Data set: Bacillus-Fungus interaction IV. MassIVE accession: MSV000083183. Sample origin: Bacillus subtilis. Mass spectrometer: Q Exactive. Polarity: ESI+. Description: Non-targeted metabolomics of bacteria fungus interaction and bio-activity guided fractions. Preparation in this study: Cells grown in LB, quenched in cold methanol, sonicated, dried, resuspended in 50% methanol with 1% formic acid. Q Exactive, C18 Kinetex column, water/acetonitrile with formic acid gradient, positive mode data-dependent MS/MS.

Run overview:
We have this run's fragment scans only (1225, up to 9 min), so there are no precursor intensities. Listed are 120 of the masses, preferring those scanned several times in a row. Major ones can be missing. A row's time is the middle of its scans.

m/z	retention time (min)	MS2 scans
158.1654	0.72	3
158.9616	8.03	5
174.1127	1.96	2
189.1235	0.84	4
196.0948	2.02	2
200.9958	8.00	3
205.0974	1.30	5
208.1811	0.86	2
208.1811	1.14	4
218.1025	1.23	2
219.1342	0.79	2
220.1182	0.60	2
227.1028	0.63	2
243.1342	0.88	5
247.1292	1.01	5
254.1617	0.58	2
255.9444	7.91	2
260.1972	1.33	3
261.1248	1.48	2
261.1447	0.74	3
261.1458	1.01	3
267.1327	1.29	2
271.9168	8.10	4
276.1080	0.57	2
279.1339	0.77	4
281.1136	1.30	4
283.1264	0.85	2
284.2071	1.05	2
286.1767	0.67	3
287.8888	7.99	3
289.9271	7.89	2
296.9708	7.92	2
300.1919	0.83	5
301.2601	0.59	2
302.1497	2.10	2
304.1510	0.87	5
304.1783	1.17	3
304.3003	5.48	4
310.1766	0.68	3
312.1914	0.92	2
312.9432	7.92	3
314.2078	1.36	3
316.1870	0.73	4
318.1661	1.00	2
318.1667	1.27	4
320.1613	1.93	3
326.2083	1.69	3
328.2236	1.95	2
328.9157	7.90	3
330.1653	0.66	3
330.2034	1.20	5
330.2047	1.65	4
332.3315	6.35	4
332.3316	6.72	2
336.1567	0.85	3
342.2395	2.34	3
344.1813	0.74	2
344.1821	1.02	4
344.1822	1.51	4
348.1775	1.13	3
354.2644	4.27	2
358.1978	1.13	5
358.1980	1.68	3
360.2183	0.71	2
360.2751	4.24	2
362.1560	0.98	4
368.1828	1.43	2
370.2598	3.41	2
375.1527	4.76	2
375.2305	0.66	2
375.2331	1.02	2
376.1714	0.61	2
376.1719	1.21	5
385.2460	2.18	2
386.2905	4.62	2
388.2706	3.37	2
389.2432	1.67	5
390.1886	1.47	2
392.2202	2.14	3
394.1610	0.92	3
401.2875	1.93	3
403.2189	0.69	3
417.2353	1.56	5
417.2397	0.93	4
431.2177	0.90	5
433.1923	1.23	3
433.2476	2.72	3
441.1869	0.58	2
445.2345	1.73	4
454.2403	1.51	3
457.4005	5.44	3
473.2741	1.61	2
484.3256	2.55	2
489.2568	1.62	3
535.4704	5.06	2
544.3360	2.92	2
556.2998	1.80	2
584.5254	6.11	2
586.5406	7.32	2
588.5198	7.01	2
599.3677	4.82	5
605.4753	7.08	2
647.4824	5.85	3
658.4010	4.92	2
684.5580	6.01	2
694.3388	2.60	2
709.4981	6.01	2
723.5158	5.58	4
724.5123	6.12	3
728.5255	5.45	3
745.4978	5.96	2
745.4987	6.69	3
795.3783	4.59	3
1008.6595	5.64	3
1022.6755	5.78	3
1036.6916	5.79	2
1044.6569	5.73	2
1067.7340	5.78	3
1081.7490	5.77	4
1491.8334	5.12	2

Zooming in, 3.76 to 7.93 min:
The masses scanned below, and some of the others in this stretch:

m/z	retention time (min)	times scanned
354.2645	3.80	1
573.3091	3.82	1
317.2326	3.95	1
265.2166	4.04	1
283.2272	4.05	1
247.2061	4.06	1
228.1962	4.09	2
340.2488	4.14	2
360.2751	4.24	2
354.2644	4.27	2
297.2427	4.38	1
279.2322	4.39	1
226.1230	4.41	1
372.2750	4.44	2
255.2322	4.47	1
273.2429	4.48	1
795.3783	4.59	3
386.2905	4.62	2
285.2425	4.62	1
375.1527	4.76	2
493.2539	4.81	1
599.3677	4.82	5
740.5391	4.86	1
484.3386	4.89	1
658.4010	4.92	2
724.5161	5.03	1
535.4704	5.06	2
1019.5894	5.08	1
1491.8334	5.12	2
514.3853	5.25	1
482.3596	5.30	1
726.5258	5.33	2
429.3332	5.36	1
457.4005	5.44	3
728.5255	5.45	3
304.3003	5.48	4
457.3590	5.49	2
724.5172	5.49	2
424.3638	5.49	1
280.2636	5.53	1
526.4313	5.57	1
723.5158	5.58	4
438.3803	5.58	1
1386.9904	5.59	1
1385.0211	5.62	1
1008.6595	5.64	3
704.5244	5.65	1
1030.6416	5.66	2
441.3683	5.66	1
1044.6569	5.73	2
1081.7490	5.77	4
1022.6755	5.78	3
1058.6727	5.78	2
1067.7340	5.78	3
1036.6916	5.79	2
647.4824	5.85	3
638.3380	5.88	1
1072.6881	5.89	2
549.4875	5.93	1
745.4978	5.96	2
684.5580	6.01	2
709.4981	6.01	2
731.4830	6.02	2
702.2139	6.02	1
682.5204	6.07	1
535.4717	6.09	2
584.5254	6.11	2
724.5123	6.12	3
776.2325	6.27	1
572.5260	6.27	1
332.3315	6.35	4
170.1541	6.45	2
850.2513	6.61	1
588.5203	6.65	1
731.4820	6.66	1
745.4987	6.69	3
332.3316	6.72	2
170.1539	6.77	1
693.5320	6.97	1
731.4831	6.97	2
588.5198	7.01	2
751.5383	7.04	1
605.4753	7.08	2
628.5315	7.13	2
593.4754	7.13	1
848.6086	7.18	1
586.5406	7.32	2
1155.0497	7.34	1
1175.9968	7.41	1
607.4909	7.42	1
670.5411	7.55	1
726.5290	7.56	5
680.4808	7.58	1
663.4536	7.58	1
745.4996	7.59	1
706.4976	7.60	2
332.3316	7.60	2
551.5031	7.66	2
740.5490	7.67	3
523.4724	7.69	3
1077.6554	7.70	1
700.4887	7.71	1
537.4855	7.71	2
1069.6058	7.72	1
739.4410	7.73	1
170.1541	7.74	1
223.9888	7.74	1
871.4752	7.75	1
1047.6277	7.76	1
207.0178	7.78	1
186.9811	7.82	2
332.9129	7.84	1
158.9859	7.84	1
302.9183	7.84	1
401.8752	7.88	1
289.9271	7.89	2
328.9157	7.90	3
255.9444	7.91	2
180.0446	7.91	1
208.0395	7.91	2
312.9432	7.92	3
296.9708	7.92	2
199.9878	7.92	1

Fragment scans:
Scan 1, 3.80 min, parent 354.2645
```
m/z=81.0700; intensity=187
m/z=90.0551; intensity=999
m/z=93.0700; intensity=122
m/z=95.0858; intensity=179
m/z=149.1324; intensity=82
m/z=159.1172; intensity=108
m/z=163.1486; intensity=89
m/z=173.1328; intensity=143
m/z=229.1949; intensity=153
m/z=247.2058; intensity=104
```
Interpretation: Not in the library, but it fragments like FA 18:2 amide of alanine offset by +1.9793 = +O -CH2. That gives C20H35NO4 ([M+H]+). Treat the relationship as a lead only.
Peaks: 247.2058 C17H27O+ (loss of C3H9NO3); 163.1486 C12H19+ (loss of C8H17NO4); 149.1324 C11H17+; 95.0858 C7H11+; 93.0700 C7H9+; 90.0551 C3H8NO2+; 81.0700 C6H9+

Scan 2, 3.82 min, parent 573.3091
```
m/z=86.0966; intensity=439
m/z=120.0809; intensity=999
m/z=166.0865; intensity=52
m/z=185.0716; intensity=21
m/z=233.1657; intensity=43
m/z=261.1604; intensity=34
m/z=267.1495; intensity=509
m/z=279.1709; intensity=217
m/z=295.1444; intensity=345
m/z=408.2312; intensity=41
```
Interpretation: C33H41N4O5+; most likely C33H40N4O5 as [M+H]+. No structure assigned. Class: Polypeptides.
Structure candidates for C33H40N4O5 [M+H]+, most likely first: CC(C)CC(NC(=O)C(Cc1ccccc1)NC(=O)C(N)Cc1ccccc1)C(=O)NC(Cc1ccccc1)C(=O)O (in silico) (0.15); CCC(C)C(NC(=O)C(Cc1ccccc1)NC(=O)C(N)Cc1ccccc1)C(=O)NC(Cc1ccccc1)C(=O)O (in silico) (0.06); other (0.79)
Peaks: 295.1444 C18H19N2O2+; 279.1709 C15H23N2O3+; 267.1495 C17H19N2O+; 233.1657 C14H21N2O+; 166.0865 C9H12NO2+; 120.0809 C8H10N+; 86.0966 C5H12N+

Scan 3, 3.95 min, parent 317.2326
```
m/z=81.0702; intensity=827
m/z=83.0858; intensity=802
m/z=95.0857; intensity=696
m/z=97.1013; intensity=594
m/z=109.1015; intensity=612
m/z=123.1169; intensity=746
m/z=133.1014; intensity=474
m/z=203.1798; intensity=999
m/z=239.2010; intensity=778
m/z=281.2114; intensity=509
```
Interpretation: C17H33O5+; most likely C17H32O5 as [M+H]+. No structure assigned.
Peaks: 281.2114 C17H29O3+ (loss of 2 H2O); 239.2010 C15H27O2+ (loss of C2H6O3); 203.1798 C15H23+; 133.1014 C10H13+; 123.1169 C9H15+ (loss of C8H18O5); 109.1015 C8H13+; 97.1013 C7H13+; 95.0857 C7H11+; 83.0858 C6H11+; 81.0702 C6H9+

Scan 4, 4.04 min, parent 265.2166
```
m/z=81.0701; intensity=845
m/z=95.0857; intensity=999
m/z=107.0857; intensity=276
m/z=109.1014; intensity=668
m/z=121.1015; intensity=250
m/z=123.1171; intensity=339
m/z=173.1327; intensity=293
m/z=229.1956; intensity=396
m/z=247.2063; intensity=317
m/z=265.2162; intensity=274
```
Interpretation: Composition C17H29O2+; not identified further.
Peaks: 265.2162 C17H29O2+ (precursor); 247.2063 C17H27O+ (loss of H2O); 229.1956 C17H25+ (loss of 2 H2O); 123.1171 C9H15+ (loss of C8H14O2); 121.1015 C9H13+ (loss of C8H16O2); 109.1014 C8H13+ (loss of C9H16O2); 107.0857 C8H11+ (loss of C9H18O2); 95.0857 C7H11+ (loss of C10H18O2); 81.0701 C6H9+ (loss of C11H20O2)

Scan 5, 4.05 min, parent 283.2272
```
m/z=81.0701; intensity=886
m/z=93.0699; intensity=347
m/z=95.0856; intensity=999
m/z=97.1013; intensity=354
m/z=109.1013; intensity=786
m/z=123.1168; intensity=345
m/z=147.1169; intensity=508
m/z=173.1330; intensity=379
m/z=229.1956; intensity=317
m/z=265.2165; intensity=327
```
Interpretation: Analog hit: FA 18:2;O3 | [M+H-H2O]+ | delta -27.9949 | -CO. That gives C17H31O3+. Treat the relationship as a lead only.
Peaks: 265.2165 C17H29O2+ (loss of H2O); 229.1956 C17H25+ (loss of 3 H2O); 147.1169 C11H15+; 123.1168 C9H15+ (loss of C8H16O3); 109.1013 C8H13+ (loss of C9H18O3); 97.1013 C7H13+ (loss of C10H18O3); 95.0856 C7H11+ (loss of C10H20O3); 93.0699 C7H9+ (loss of C10H22O3); 81.0701 C6H9+

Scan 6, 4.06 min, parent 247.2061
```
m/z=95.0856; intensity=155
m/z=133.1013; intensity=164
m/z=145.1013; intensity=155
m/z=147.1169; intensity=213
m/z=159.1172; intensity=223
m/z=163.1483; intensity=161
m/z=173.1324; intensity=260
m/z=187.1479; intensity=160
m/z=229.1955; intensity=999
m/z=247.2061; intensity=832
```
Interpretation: Composition C17H27O+; not identified further.
Peaks: 247.2061 C17H27O+ (precursor); 229.1955 C17H25+ (loss of H2O); 187.1479 C14H19+ (loss of C3H8O); 173.1324 C13H17+ (loss of C4H10O); 163.1483 C12H19+ (loss of C5H8O); 159.1172 C12H15+ (loss of C5H12O); 147.1169 C11H15+ (loss of C6H12O); 145.1013 C11H13+ (loss of C6H14O); 133.1013 C10H13+ (loss of C7H14O); 95.0856 C7H11+ (loss of C10H16O)

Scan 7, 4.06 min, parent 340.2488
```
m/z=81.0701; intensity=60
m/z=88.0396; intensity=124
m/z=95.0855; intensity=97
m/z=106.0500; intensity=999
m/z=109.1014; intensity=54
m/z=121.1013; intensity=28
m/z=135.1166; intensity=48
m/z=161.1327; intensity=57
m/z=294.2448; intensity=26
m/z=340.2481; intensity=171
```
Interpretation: C19H34NO4+; most likely C19H33NO4 as [M+H]+. No structure assigned.
Peaks: 340.2481 C19H34NO4+ (precursor); 161.1327 C12H17+ (loss of C7H17NO4); 135.1166 C10H15+; 109.1014 C8H13+; 106.0500 C3H8NO3+; 95.0855 C7H11+; 88.0396 C3H6NO2+; 81.0701 C6H9+

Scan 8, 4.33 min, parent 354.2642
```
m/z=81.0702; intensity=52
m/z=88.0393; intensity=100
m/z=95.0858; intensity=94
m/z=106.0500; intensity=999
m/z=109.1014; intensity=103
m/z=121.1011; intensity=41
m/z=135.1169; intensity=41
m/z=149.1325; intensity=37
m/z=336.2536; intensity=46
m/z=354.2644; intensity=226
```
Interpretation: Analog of FA 19:1 amide of serine; mass difference -30.0470, -C2H6. Ion C20H36NO4+, neutral C20H35NO4.
Peaks: 354.2644 C20H36NO4+ (precursor); 336.2536 C20H34NO3+ (loss of H2O); 149.1325 C11H17+; 135.1169 C10H15+; 121.1011 C9H13+; 109.1014 C8H13+; 106.0500 C3H8NO3+; 95.0858 C7H11+; 88.0393 C3H6NO2+; 81.0702 C6H9+

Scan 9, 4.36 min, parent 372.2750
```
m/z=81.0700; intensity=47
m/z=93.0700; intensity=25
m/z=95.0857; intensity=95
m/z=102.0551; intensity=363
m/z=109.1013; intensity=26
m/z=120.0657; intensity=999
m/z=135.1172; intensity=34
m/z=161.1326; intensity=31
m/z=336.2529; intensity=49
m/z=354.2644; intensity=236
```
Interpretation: C20H38NO5+; most likely C20H37NO5 as [M+H]+. No structure assigned.
Structure candidates for C20H37NO5 [M+H]+, most likely first: CCCCCCCCC(=O)CCCCCCC(=O)NC(C(=O)O)C(C)O (in silico) (0.05); other (0.95)
Peaks: 354.2644 C20H36NO4+ (loss of H2O); 336.2529 C20H34NO3+ (loss of 2 H2O); 120.0657 C4H10NO3+; 102.0551 C4H8NO2+; 95.0857 C7H11+; 81.0700 C6H9+

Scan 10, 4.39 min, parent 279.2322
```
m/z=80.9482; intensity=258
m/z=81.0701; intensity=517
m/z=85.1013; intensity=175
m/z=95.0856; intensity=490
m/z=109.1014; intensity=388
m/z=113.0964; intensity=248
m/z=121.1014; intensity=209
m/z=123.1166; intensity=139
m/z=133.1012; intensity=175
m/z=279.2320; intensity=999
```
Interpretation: Composition C18H31O2+; not identified further. Class: Fatty Acyls.
Peaks: 279.2320 C18H31O2+ (precursor); 133.1012 C10H13+ (loss of C8H18O2); 123.1166 C9H15+ (loss of C9H16O2); 121.1014 C9H13+ (loss of C9H18O2); 113.0964 C7H13O+ (loss of C11H18O); 109.1014 C8H13+ (loss of C10H18O2); 95.0856 C7H11+ (loss of C11H20O2); 85.1013 C6H13+ (loss of C12H18O2); 81.0701 C6H9+ (loss of C12H22O2)

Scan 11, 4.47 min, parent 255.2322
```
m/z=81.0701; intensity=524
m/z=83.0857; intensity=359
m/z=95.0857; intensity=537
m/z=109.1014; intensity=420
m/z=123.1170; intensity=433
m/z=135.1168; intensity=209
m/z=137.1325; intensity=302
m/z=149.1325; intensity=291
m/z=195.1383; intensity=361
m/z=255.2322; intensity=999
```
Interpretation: Composition C16H31O2+; not identified further.
Peaks: 255.2322 C16H31O2+ (precursor); 137.1325 C10H17+ (loss of C6H14O2); 135.1168 C10H15+; 123.1170 C9H15+ (loss of C7H16O2); 109.1014 C8H13+ (loss of C8H18O2); 95.0857 C7H11+ (loss of C9H20O2); 83.0857 C6H11+ (loss of C10H20O2); 81.0701 C6H9+ (loss of C10H22O2)

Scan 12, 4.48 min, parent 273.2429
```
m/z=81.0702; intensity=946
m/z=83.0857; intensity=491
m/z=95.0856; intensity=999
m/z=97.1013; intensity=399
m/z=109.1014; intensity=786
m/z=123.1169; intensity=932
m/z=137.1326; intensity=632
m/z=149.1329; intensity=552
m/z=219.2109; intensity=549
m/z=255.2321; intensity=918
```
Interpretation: Level 3: related to FA 16:1, with +H2O (+18.0106 Da). Ion formula C16H33O3+. The formula is firmer than the structure.
Peaks: 255.2321 C16H31O2+ (loss of H2O); 219.2109 C16H27+ (loss of 3 H2O); 149.1329 C11H17+; 137.1326 C10H17+; 123.1169 C9H15+; 109.1014 C8H13+; 97.1013 C7H13+ (loss of C9H20O3); 95.0856 C7H11+; 83.0857 C6H11+ (loss of C10H22O3); 81.0702 C6H9+

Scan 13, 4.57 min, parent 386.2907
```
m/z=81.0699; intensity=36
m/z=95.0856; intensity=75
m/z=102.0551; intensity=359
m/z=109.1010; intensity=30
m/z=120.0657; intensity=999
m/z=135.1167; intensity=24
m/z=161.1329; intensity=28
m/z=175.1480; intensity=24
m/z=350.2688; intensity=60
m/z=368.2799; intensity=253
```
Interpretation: C21H40NO5+; most likely C21H39NO5 as [M+H]+. No structure assigned. Class: Carboxylic acids and derivatives.
Peaks: 368.2799 C21H38NO4+ (loss of H2O); 350.2688 C21H36NO3+ (loss of 2 H2O); 120.0657 C4H10NO3+; 102.0551 C4H8NO2+; 95.0856 C7H11+

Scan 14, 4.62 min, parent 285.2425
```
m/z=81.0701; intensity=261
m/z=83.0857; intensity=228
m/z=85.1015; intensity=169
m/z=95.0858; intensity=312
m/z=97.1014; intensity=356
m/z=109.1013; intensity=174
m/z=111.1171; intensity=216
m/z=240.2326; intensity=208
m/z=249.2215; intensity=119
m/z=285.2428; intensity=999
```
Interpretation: Composition C17H33O3+; not identified further.
Peaks: 285.2428 C17H33O3+ (precursor); 249.2215 C17H29O+ (loss of 2 H2O); 111.1171 C8H15+ (loss of C9H18O3); 109.1013 C8H13+ (loss of C9H20O3); 97.1014 C7H13+ (loss of C10H20O3); 95.0858 C7H11+ (loss of C10H22O3); 85.1015 C6H13+; 83.0857 C6H11+; 81.0701 C6H9+

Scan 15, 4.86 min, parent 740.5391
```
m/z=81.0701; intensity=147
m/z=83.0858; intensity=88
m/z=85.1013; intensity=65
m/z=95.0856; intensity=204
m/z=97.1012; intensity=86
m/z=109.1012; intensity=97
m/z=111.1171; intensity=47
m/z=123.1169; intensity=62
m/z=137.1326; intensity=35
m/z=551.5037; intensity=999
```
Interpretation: Ranked ion formulas (unconfirmed): C45H75NO5P+ 0.21. Small ions: 123.1169 C9H15+, 109.1012 C8H13+, 97.1012 C7H13+, 95.0856 C7H11+, 85.1013 C6H13+, 83.0858 C6H11+, 81.0701 C6H9+.

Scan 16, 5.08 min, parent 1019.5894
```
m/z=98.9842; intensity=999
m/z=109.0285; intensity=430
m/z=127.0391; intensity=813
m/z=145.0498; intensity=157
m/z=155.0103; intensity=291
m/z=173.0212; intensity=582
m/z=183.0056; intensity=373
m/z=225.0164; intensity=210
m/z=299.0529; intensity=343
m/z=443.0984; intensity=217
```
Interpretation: Small ions: 145.0498 C6H9O4+, 127.0391 C6H7O3+, 109.0285 C6H5O2+.

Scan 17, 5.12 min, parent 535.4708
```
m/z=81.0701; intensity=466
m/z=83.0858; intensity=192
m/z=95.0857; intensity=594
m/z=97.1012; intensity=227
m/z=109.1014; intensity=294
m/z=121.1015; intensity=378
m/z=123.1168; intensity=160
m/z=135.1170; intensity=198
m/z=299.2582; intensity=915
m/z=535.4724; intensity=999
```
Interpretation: Ranked ion formulas (unconfirmed): C34H63O4+ 0.46. Small ions: 135.1170 C10H15+, 123.1168 C9H15+, 121.1015 C9H13+, 109.1014 C8H13+, 97.1012 C7H13+, 95.0857 C7H11+, 83.0858 C6H11+, 81.0701 C6H9+.

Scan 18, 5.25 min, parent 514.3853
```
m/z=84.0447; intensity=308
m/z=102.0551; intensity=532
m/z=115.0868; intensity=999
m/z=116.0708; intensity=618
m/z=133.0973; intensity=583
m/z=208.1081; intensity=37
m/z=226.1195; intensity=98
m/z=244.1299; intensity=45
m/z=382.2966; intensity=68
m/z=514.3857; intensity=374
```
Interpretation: C27H52N3O6+; most likely C27H51N3O6 as [M+H]+. No structure assigned.
Structure candidates for C27H51N3O6 [M+H]+, most likely first: CCCCCCCCCCCCCCCCC(=O)NC(CCC(=O)O)C(=O)NC(CCCN)C(=O)O (in silico) (0.12); CCC(C)CCCCCCCCCCCCC(=O)NC(CCC(=O)O)C(=O)NC(CCCN)C(=O)O (in silico) (0.04); CC(C)CCCCCCCCCCCCCC(=O)NC(CCC(=O)O)C(=O)NC(CCCN)C(=O)O (in silico) (0.03); other (0.81)
Peaks: 514.3857 C27H52N3O6+ (precursor); 382.2966 C22H40NO4+ (loss of C5H12N2O2); 244.1299 C10H18N3O4+; 226.1195 C10H16N3O3+; 133.0973 C5H13N2O2+; 116.0708 C5H10NO2+; 115.0868 C5H11N2O+; 102.0551 C4H8NO2+; 84.0447 C4H6NO+

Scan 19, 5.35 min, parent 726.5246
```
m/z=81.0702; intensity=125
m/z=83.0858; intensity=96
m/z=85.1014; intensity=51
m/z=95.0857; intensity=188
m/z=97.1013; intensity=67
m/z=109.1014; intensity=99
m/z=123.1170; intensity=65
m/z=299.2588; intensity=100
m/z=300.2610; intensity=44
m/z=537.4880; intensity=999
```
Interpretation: C37H77NO10P+; most likely C37H73O10P as [M+NH4]+. No structure assigned.
Peaks: 537.4880 C34H65O4+; 299.2588 C18H35O3+; 123.1170 C9H15+; 109.1014 C8H13+; 97.1013 C7H13+; 95.0857 C7H11+; 85.1014 C6H13+; 83.0858 C6H11+; 81.0702 C6H9+

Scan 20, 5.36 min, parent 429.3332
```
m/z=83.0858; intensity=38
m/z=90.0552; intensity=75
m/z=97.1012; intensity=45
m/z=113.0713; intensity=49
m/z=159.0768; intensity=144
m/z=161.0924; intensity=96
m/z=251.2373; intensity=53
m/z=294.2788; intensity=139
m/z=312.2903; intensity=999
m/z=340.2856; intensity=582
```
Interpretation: C23H45N2O5+; most likely C23H44N2O5 as [M+H]+. No structure assigned.
Structure candidates for C23H44N2O5 [M+H]+, most likely first: CCCCCCCCCCCCCCC(O)CC(=O)NC(C)C(=O)NC(C)C(=O)O (in silico) (0.17); other (0.83)
Peaks: 340.2856 C20H38NO3+ (loss of C3H7NO2); 312.2903 C19H38NO2+ (loss of C4H7NO3); 294.2788 C19H36NO+ (loss of C4H9NO4); 251.2373 C17H31O+ (loss of C6H14N2O4); 161.0924 C6H13N2O3+; 159.0768 C6H11N2O3+; 113.0713 C5H9N2O+; 97.1012 C7H13+; 90.0552 C3H8NO2+

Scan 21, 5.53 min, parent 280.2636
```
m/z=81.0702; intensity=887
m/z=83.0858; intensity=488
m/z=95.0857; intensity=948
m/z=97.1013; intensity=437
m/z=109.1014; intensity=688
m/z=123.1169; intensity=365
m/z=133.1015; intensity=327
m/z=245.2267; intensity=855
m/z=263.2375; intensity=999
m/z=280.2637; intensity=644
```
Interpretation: Composition C18H34NO+; not identified further. Class: Fatty Acyls.
Peaks: 280.2637 C18H34NO+ (precursor); 263.2375 C18H31O+ (loss of NH3); 245.2267 C18H29+ (loss of H2O + NH3); 133.1015 C10H13+; 123.1169 C9H15+ (loss of C9H19NO); 109.1014 C8H13+ (loss of C10H21NO); 97.1013 C7H13+ (loss of C11H21NO); 95.0857 C7H11+ (loss of C11H23NO); 83.0858 C6H11+ (loss of C12H23NO); 81.0702 C6H9+ (loss of C12H25NO)

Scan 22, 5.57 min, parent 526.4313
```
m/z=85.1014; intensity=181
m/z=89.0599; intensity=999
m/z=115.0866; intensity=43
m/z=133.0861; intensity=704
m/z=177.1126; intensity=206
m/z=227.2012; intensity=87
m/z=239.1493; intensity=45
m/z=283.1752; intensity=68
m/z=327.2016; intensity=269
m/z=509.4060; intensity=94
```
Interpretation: C27H60NO8+; most likely C27H56O8 as [M+NH4]+. No structure assigned.
Structure candidates for C27H56O8 [M+NH4]+, most likely first: CCCCCCCCCCCCCOCCOCCOCCOCCOCCOCCOCCO (0.19); CCCCCCCCCCCC(C)OCCOCCOCCOCCOCCOCCOCCO (in silico) (0.10); other (0.71)
Peaks: 509.4060 C27H57O8+ (loss of NH3); 327.2016 C14H31O8+ (loss of C13H29N); 283.1752 C12H27O7+; 239.1493 C10H23O6+; 227.2012 C14H27O2+; 85.1014 C6H13+

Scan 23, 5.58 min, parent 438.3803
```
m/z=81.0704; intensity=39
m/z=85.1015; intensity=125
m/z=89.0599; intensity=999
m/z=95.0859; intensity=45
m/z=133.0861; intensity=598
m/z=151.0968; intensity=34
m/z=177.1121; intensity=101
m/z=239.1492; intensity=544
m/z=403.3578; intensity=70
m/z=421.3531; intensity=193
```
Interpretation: C23H52NO6+; most likely C23H48O6 as [M+NH4]+. No structure assigned. Class: Organooxygen compounds.
Peaks: 421.3531 C23H49O6+ (loss of NH3); 239.1492 C10H23O6+ (loss of C13H29N); 95.0859 C7H11+; 85.1015 C6H13+

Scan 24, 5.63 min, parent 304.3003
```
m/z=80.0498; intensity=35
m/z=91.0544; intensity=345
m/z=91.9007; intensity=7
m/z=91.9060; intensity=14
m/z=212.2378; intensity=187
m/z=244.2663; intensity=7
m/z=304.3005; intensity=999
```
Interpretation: Composition C21H38N+; not identified further. Class: Benzene and substituted derivatives.
Peaks: 304.3005 C21H38N+ (precursor); 212.2378 C14H30N+ (loss of C7H8); 91.0544 C7H7+; 80.0498 C5H6N+

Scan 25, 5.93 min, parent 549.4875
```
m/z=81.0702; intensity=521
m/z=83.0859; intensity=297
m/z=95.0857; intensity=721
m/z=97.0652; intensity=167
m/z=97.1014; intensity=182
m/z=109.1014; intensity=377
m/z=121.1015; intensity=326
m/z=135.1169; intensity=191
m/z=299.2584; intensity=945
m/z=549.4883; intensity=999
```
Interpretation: Composition C35H65O4+; not identified further. Class: Glycerolipids.
Peaks: 549.4883 C35H65O4+ (precursor); 299.2584 C18H35O3+; 135.1169 C10H15+; 121.1015 C9H13+; 109.1014 C8H13+; 97.1014 C7H13+; 97.0652 C6H9O+; 95.0857 C7H11+; 83.0859 C6H11+; 81.0702 C6H9+

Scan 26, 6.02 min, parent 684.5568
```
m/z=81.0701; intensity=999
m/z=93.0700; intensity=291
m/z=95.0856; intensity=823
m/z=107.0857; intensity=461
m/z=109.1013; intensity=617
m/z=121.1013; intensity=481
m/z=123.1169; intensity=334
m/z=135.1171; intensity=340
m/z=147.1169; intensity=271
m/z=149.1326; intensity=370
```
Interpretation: C43H74NO5+; most likely C43H70O5 as [M+NH4]+. No structure assigned.
Peaks: 149.1326 C11H17+; 147.1169 C11H15+; 135.1171 C10H15+; 123.1169 C9H15+; 121.1013 C9H13+; 109.1013 C8H13+; 107.0857 C8H11+; 95.0856 C7H11+; 93.0700 C7H9+; 81.0701 C6H9+

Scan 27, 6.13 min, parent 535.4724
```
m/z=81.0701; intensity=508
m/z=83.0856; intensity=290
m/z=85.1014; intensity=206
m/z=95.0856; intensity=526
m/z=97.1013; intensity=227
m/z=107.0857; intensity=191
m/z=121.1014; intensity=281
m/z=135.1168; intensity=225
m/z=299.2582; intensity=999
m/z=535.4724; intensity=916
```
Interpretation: Level 4: C34H63O4+.
Peaks: 535.4724 C34H63O4+ (precursor); 299.2582 C18H35O3+; 135.1168 C10H15+; 121.1014 C9H13+; 107.0857 C8H11+; 97.1013 C7H13+; 95.0856 C7H11+; 85.1014 C6H13+; 83.0856 C6H11+; 81.0701 C6H9+

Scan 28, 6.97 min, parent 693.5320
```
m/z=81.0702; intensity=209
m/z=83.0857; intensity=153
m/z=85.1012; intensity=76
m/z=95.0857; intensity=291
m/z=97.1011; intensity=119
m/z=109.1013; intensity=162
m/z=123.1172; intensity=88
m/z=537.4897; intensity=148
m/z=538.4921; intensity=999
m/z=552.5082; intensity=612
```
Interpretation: Small ions: 123.1172 C9H15+, 109.1013 C8H13+, 97.1011 C7H13+, 95.0857 C7H11+, 85.1012 C6H13+, 83.0857 C6H11+, 81.0702 C6H9+.

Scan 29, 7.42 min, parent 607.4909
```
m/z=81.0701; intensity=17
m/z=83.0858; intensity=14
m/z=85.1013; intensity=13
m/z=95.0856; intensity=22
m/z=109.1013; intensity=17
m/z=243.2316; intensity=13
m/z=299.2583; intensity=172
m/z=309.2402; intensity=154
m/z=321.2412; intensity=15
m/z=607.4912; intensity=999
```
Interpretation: C35H68NaO6+; most likely C35H68O6 as [M+Na]+. No structure assigned.
Peaks: 607.4912 C35H68NaO6+ (precursor); 321.2412 C18H34NaO3+; 309.2402 C17H34NaO3+; 299.2583 C18H35O3+; 243.2316 C15H31O2+; 109.1013 C8H13+; 95.0856 C7H11+; 85.1013 C6H13+; 83.0858 C6H11+; 81.0701 C6H9+

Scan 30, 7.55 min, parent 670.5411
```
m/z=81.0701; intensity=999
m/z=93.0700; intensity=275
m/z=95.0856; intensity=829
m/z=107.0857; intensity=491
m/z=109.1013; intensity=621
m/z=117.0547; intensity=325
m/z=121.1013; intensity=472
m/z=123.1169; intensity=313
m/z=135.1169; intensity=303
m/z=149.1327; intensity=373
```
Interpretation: [M+NH4]+ of C42H68O5, probably CC(=O)OCC(COCC=C(C)CCC=C(C)CCC=C(C)CCC=C(C)CCC=C(C)CCC=C(C)CCC=C(C)C)OC(C)=O.
Structure candidates for C42H68O5 [M+NH4]+, most likely first: CC(=O)OCC(COCC=C(C)CCC=C(C)CCC=C(C)CCC=C(C)CCC=C(C)CCC=C(C)CCC=C(C)C)OC(C)=O (0.76); other (0.24)
Peaks: 149.1327 C11H17+; 135.1169 C10H15+; 123.1169 C9H15+; 121.1013 C9H13+; 117.0547 C5H9O3+; 109.1013 C8H13+; 107.0857 C8H11+; 95.0856 C7H11+; 93.0700 C7H9+; 81.0701 C6H9+

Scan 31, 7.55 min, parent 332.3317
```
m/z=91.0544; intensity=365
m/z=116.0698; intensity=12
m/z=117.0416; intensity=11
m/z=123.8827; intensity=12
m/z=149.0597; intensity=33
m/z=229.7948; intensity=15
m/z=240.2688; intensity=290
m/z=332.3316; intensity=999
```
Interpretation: Composition C23H42N+; not identified further. Class: Benzene and substituted derivatives.
Peaks: 332.3316 C23H42N+ (precursor); 240.2688 C16H34N+ (loss of C7H8); 91.0544 C7H7+

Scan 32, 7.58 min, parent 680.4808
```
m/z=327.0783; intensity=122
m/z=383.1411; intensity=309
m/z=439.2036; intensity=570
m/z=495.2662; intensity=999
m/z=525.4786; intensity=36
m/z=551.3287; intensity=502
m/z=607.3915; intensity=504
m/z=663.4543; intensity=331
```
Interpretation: [M+NH4]+ of C42H63O4P, probably Tris(2,4-di-tert-butylphenyl)phosphate, CC(C)(C)c1ccc(OP(=O)(Oc2ccc(C(C)(C)C)cc2C(C)(C)C)Oc2ccc(C(C)(C)C)cc2C(C)(C)C)c(C(C)(C)C)c1.
Structure candidates for C42H63O4P [M+NH4]+, most likely first: Tris(2,4-di-tert-butylphenyl)phosphate, CC(C)(C)c1ccc(OP(=O)(Oc2ccc(C(C)(C)C)cc2C(C)(C)C)Oc2ccc(C(C)(C)C)cc2C(C)(C)C)c(C(C)(C)C)c1 (0.84); other (0.16)
Peaks: 663.4543 C42H64O4P+ (loss of NH3); 607.3915 C38H56O4P+ (loss of C4H11N); 551.3287 C34H48O4P+ (loss of C8H19N); 495.2662 C30H40O4P+ (loss of C12H27N); 439.2036 C26H32O4P+; 383.1411 C22H24O4P+; 327.0783 C18H16O4P+

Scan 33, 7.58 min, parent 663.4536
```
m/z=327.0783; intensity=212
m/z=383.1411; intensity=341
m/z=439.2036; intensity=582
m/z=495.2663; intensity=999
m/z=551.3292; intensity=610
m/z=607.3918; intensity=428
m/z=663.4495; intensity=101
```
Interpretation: Elutes with scan 32, and together they fit one molecule, C42H63O4P, as [M+NH4]+ there and [M+H]+ here. [M+H]+ of Tris(2,4-di-tert-butylphenyl)phosphate (C42H63O4P); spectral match. CC(C)(C)c1ccc(OP(=O)(Oc2ccc(C(C)(C)C)cc2C(C)(C)C)Oc2ccc(C(C)(C)C)cc2C(C)(C)C)c(C(C)(C)C)c1.
Peaks: 663.4495 C42H64O4P+ (precursor); 607.3918 C38H56O4P+ (loss of C4H8); 551.3292 C34H48O4P+ (loss of C8H16); 495.2663 C30H40O4P+ (loss of C12H24); 439.2036 C26H32O4P+; 383.1411 C22H24O4P+

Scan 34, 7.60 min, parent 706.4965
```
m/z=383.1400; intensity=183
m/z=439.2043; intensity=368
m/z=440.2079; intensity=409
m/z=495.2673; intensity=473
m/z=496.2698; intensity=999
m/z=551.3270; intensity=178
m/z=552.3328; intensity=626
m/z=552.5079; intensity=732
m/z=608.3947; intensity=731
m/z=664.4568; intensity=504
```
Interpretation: Not annotated.

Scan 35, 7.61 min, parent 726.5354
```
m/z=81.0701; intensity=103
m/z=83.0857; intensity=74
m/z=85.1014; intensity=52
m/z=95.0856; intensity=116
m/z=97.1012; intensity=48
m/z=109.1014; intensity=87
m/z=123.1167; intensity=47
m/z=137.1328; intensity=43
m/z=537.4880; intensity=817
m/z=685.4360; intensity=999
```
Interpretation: Small ions: 109.1014 C8H13+, 95.0856 C7H11+, 85.1014 C6H13+, 83.0857 C6H11+, 81.0701 C6H9+.

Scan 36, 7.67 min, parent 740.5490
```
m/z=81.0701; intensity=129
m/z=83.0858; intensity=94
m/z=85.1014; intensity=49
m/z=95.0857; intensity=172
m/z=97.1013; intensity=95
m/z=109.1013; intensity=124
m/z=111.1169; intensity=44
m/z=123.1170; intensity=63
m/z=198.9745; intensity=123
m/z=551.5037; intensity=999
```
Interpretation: C38H79NO10P+; most likely C38H75O10P as [M+NH4]+. No structure assigned.
Peaks: 551.5037 C35H67O4+; 123.1170 C9H15+; 111.1169 C8H15+; 109.1013 C8H13+; 97.1013 C7H13+; 95.0857 C7H11+; 85.1014 C6H13+; 83.0858 C6H11+; 81.0701 C6H9+

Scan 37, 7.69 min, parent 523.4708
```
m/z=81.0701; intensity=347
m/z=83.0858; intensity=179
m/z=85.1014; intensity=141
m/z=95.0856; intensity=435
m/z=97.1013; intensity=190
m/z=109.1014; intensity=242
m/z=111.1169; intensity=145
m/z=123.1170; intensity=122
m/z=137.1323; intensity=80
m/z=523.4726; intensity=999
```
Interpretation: Best ion formula, uncertain: C33H63O4+.
Peaks: 523.4726 C33H63O4+ (precursor); 137.1323 C10H17+; 123.1170 C9H15+; 111.1169 C8H15+; 109.1014 C8H13+; 97.1013 C7H13+; 95.0856 C7H11+; 85.1014 C6H13+; 83.0858 C6H11+; 81.0701 C6H9+

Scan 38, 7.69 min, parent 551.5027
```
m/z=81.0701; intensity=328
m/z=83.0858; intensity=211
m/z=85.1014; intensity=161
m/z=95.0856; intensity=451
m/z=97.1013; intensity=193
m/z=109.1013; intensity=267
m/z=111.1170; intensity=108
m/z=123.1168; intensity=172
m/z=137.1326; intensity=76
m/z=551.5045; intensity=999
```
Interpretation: Best ion formula, uncertain: C35H67O4+.
Peaks: 551.5045 C35H67O4+ (precursor); 137.1326 C10H17+; 123.1168 C9H15+; 111.1170 C8H15+; 109.1013 C8H13+; 97.1013 C7H13+; 95.0856 C7H11+; 85.1014 C6H13+; 83.0858 C6H11+; 81.0701 C6H9+

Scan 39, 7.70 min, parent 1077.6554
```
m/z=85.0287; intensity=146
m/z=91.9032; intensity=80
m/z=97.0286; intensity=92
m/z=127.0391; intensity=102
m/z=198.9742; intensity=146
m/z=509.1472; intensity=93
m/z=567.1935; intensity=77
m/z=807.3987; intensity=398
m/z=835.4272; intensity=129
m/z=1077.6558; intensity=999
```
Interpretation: Small ions: 127.0391 C6H7O3+, 97.0286 C5H5O2+, 85.0287 C4H5O2+.

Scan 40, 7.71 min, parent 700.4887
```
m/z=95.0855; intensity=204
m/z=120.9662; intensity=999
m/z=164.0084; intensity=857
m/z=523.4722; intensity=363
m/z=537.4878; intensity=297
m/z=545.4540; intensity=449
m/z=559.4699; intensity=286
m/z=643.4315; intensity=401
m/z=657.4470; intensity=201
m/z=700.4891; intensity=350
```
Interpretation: Composition C36H72NNaO8P+; not identified further. Class: Glycerophospholipids.
Peaks: 700.4891 C36H72NNaO8P+ (precursor); 657.4470 C34H67NaO8P+ (loss of C2H5N); 643.4315 C33H65NaO8P+ (loss of C3H7N); 559.4699 C34H64NaO4+ (loss of C2H8NO4P); 545.4540 C33H62NaO4+ (loss of C3H10NO4P); 164.0084 C2H8NNaO4P+; 95.0855 C7H11+

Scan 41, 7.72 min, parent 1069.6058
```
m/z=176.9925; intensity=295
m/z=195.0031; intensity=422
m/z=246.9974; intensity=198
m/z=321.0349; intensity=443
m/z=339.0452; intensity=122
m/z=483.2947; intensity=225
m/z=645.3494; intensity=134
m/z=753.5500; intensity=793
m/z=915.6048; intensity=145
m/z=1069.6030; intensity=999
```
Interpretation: Best ion formula, uncertain: C50H95NaO20P+.
Peaks: 1069.6030 C50H95NaO20P+ (precursor); 645.3494 C32H53O13+; 246.9974 C6H9NaO7P+; 195.0031 C3H9NaO6P+; 176.9925 C3H7NaO5P+

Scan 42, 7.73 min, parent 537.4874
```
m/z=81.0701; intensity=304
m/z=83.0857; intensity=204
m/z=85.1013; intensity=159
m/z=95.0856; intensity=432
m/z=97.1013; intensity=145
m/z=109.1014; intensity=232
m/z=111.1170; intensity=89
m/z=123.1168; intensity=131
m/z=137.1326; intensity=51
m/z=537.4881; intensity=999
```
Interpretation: Precursor ion composition C34H65O4+; no structure assigned.
Peaks: 537.4881 C34H65O4+ (precursor); 137.1326 C10H17+; 123.1168 C9H15+; 111.1170 C8H15+; 109.1014 C8H13+; 97.1013 C7H13+; 95.0856 C7H11+; 85.1013 C6H13+; 83.0857 C6H11+; 81.0701 C6H9+

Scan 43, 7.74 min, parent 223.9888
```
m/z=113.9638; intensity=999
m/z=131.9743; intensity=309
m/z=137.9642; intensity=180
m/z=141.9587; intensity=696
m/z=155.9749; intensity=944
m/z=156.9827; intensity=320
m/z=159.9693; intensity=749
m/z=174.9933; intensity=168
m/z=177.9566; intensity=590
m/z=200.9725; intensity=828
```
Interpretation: Reads as inorganic or metal-containing ion.

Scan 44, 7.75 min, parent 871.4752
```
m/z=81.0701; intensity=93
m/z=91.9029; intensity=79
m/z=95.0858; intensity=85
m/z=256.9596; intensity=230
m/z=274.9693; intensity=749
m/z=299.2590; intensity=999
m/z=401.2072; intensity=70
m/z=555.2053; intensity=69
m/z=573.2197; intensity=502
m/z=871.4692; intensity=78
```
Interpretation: Small ions: 95.0858 C7H11+, 81.0701 C6H9+.

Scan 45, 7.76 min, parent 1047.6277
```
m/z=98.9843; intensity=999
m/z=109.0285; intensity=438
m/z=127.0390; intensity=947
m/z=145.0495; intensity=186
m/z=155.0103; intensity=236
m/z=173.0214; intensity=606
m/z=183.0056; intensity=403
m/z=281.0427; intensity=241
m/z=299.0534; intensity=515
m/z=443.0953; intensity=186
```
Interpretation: Best ion formula, uncertain: C50H96O20P+.
Structure candidates for C50H95O20P [M+H]+, most likely first: CCCCCCCCCCCCCCCC(=O)OCC(COC1OC(COC2OC(COP(=O)(O)OCC(O)CO)C(O)C(O)C2O)C(O)C(O)C1O)OC(=O)CCCCCCCCCCCCCCC (0.24); other (0.76)
Peaks: 443.0953 C15H24O13P+; 299.0534 C9H16O9P+; 281.0427 C9H14O8P+; 183.0056 C4H8O6P+; 173.0214 C3H10O6P+; 155.0103 C3H8O5P+; 145.0495 C6H9O4+; 127.0390 C6H7O3+; 109.0285 C6H5O2+; 98.9843 H4O4P+

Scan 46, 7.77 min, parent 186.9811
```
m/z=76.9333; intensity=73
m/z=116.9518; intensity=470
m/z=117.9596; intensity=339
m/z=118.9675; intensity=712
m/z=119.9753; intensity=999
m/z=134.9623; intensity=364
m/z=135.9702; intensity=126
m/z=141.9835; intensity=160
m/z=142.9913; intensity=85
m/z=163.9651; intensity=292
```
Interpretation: Reads as inorganic or metal-containing ion.

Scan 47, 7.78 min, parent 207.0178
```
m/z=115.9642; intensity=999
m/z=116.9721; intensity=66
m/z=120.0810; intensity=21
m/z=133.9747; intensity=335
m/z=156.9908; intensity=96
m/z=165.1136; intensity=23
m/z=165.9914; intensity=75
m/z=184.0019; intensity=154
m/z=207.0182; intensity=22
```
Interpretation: Reads as inorganic or metal-containing ion. This scan alone may not settle the call.

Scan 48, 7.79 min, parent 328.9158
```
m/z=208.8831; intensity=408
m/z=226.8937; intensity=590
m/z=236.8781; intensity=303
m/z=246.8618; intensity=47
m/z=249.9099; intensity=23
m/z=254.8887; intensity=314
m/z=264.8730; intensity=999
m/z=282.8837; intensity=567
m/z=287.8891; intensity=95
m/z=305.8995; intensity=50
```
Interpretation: Reads as inorganic or metal-containing ion.

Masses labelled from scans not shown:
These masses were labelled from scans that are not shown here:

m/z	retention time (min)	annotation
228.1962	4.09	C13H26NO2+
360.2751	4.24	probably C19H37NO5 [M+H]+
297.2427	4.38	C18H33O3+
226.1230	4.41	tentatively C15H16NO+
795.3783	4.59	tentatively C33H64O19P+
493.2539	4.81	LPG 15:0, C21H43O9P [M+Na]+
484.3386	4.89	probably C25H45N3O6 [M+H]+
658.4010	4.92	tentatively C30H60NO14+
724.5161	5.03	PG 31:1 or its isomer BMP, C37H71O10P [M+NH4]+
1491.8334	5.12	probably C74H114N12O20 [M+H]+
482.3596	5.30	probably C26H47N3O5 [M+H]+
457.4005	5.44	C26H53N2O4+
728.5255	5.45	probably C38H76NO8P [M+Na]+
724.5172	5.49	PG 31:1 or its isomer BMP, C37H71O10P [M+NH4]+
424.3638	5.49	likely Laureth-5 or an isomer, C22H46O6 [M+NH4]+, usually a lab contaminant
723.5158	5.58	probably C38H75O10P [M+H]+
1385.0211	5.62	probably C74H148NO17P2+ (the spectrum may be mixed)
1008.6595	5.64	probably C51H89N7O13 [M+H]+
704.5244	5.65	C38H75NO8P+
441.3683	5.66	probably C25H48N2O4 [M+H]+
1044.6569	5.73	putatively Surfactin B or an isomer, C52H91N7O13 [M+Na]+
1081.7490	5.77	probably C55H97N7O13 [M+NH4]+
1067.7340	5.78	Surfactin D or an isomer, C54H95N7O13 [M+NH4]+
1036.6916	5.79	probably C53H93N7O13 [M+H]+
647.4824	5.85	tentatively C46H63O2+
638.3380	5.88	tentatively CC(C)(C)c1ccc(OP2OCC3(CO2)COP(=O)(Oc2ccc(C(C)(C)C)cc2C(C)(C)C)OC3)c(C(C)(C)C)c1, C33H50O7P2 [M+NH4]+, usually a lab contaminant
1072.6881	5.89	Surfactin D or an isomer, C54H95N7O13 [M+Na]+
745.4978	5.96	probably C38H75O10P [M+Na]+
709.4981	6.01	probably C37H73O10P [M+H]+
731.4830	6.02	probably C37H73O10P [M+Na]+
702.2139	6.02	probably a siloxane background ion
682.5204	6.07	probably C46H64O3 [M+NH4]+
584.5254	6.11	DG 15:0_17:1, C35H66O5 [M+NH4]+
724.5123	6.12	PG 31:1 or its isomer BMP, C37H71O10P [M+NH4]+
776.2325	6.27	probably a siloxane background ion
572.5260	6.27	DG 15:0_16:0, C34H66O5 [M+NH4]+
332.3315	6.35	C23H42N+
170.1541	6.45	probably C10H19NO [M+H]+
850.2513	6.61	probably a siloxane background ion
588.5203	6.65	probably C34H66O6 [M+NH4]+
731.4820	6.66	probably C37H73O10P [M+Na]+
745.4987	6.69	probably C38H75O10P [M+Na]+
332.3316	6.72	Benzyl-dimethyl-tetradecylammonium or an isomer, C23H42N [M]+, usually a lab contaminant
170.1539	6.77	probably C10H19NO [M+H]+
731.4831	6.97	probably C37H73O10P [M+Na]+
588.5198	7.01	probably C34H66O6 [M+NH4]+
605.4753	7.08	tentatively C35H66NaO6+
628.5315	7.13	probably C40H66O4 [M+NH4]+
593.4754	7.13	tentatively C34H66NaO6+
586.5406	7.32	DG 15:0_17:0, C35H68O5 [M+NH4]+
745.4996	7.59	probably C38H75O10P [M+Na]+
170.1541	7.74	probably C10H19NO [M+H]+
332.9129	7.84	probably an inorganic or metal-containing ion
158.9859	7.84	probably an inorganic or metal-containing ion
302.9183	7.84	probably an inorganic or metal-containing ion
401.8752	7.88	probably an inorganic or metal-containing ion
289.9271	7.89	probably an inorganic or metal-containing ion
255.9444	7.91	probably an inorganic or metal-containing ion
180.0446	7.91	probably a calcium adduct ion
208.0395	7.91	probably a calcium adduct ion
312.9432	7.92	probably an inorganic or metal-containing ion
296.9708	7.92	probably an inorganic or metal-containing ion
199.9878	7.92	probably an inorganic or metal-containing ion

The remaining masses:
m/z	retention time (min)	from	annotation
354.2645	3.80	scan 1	probably C20H35NO4 [M+H]+
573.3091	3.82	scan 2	probably C33H40N4O5 [M+H]+
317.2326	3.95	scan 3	probably C17H32O5 [M+H]+
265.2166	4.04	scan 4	C17H29O2+
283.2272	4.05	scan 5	C17H31O3+
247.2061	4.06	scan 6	C17H27O+
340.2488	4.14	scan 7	probably C19H33NO4 [M+H]+
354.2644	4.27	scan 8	C20H36NO4+
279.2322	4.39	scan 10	C18H31O2+
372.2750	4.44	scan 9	probably C20H37NO5 [M+H]+
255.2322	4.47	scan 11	C16H31O2+
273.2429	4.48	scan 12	C16H33O3+
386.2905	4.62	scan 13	probably C21H39NO5 [M+H]+
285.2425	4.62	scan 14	C17H33O3+
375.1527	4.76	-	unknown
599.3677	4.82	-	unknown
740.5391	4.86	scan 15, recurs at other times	unknown (perhaps background, or a peak's tail)
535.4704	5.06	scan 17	unknown
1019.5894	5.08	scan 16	unknown
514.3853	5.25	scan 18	probably C27H51N3O6 [M+H]+
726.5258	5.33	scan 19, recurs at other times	probably C37H73O10P [M+NH4]+ (perhaps background, or a peak's tail)
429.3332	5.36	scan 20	probably C23H44N2O5 [M+H]+
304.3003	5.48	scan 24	C21H38N+
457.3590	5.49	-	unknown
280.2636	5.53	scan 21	C18H34NO+
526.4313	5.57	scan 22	probably C27H56O8 [M+NH4]+
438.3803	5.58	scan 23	probably C23H48O6 [M+NH4]+
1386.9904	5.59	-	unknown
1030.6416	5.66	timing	probably [M+Na]+ of the molecule that gives 1008.6595 (C51H89N7O13)
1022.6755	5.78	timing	probably [M+H]+ of the molecule that gives 1044.6569 (putatively Surfactin B or an isomer)
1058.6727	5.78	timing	probably [M+Na]+ of the molecule that gives 1036.6916 (C53H93N7O13)
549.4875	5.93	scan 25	C35H65O4+
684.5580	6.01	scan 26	probably C43H70O5 [M+NH4]+
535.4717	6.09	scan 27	C34H63O4+
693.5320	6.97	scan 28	unknown
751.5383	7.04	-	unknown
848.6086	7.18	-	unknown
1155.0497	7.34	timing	probably [2M+NH4]+ of the molecule that gives 586.5406 (DG 15:0_17:0)
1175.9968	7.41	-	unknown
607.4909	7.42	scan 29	probably C35H68O6 [M+Na]+
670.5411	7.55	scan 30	likely CC(=O)OCC(COCC=C(C)CCC=C(C)CCC=C(C)CCC=C(C)CCC=C(C)CCC=C(C)CCC=C(C)C)OC(C)=O, C42H68O5 [M+NH4]+
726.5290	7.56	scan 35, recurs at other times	unknown (perhaps background, or a peak's tail)
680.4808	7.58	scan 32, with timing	probably [M+NH4]+ of the molecule that gives 663.4536 (putatively Tris(2,4-di-tert-butylphenyl)phosphate), usually a lab contaminant
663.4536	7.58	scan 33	putatively Tris(2,4-di-tert-butylphenyl)phosphate, C42H63O4P [M+H]+, usually a lab contaminant
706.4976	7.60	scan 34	unknown
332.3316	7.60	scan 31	C23H42N+
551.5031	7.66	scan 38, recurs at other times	tentatively C35H67O4+ (perhaps background, or a peak's tail)
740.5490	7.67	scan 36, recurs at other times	probably C38H75O10P [M+NH4]+ (perhaps background, or a peak's tail)
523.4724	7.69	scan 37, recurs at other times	tentatively C33H63O4+ (perhaps background, or a peak's tail)
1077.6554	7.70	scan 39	unknown
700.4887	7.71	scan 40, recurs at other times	C36H72NNaO8P+ (perhaps background, or a peak's tail)
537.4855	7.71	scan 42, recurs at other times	C34H65O4+ (perhaps background, or a peak's tail)
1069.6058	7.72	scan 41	tentatively C50H95NaO20P+
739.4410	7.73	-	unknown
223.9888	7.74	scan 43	probably an inorganic or metal-containing ion
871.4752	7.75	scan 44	unknown
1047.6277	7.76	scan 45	tentatively C50H96O20P+
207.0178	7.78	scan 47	probably an inorganic or metal-containing ion
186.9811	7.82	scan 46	probably an inorganic or metal-containing ion
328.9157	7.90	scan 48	probably an inorganic or metal-containing ion

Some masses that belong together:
- At 5.64 min, 2 masses probably come from one molecule, C51H89N7O13: 1008.6595 [M+H]+ and 1030.6416 [M+Na]+.
- At 5.73 min, 2 masses probably come from one molecule, putatively Surfactin B or an isomer (C52H91N7O13): 1044.6569 [M+Na]+ and 1022.6755 [M+H]+.
- At 5.79 min, 2 masses probably come from one molecule, C53H93N7O13: 1036.6916 [M+H]+ and 1058.6727 [M+Na]+.
- At 7.32 min, 2 masses probably come from one molecule, DG 15:0_17:0 (C35H68O5): 586.5406 [M+NH4]+ and 1155.0497 [2M+NH4]+.
- At 7.58 min, 2 masses probably come from one molecule, putatively Tris(2,4-di-tert-butylphenyl)phosphate (C42H63O4P), usually a lab contaminant: 663.4536 [M+H]+ and 680.4808 [M+NH4]+.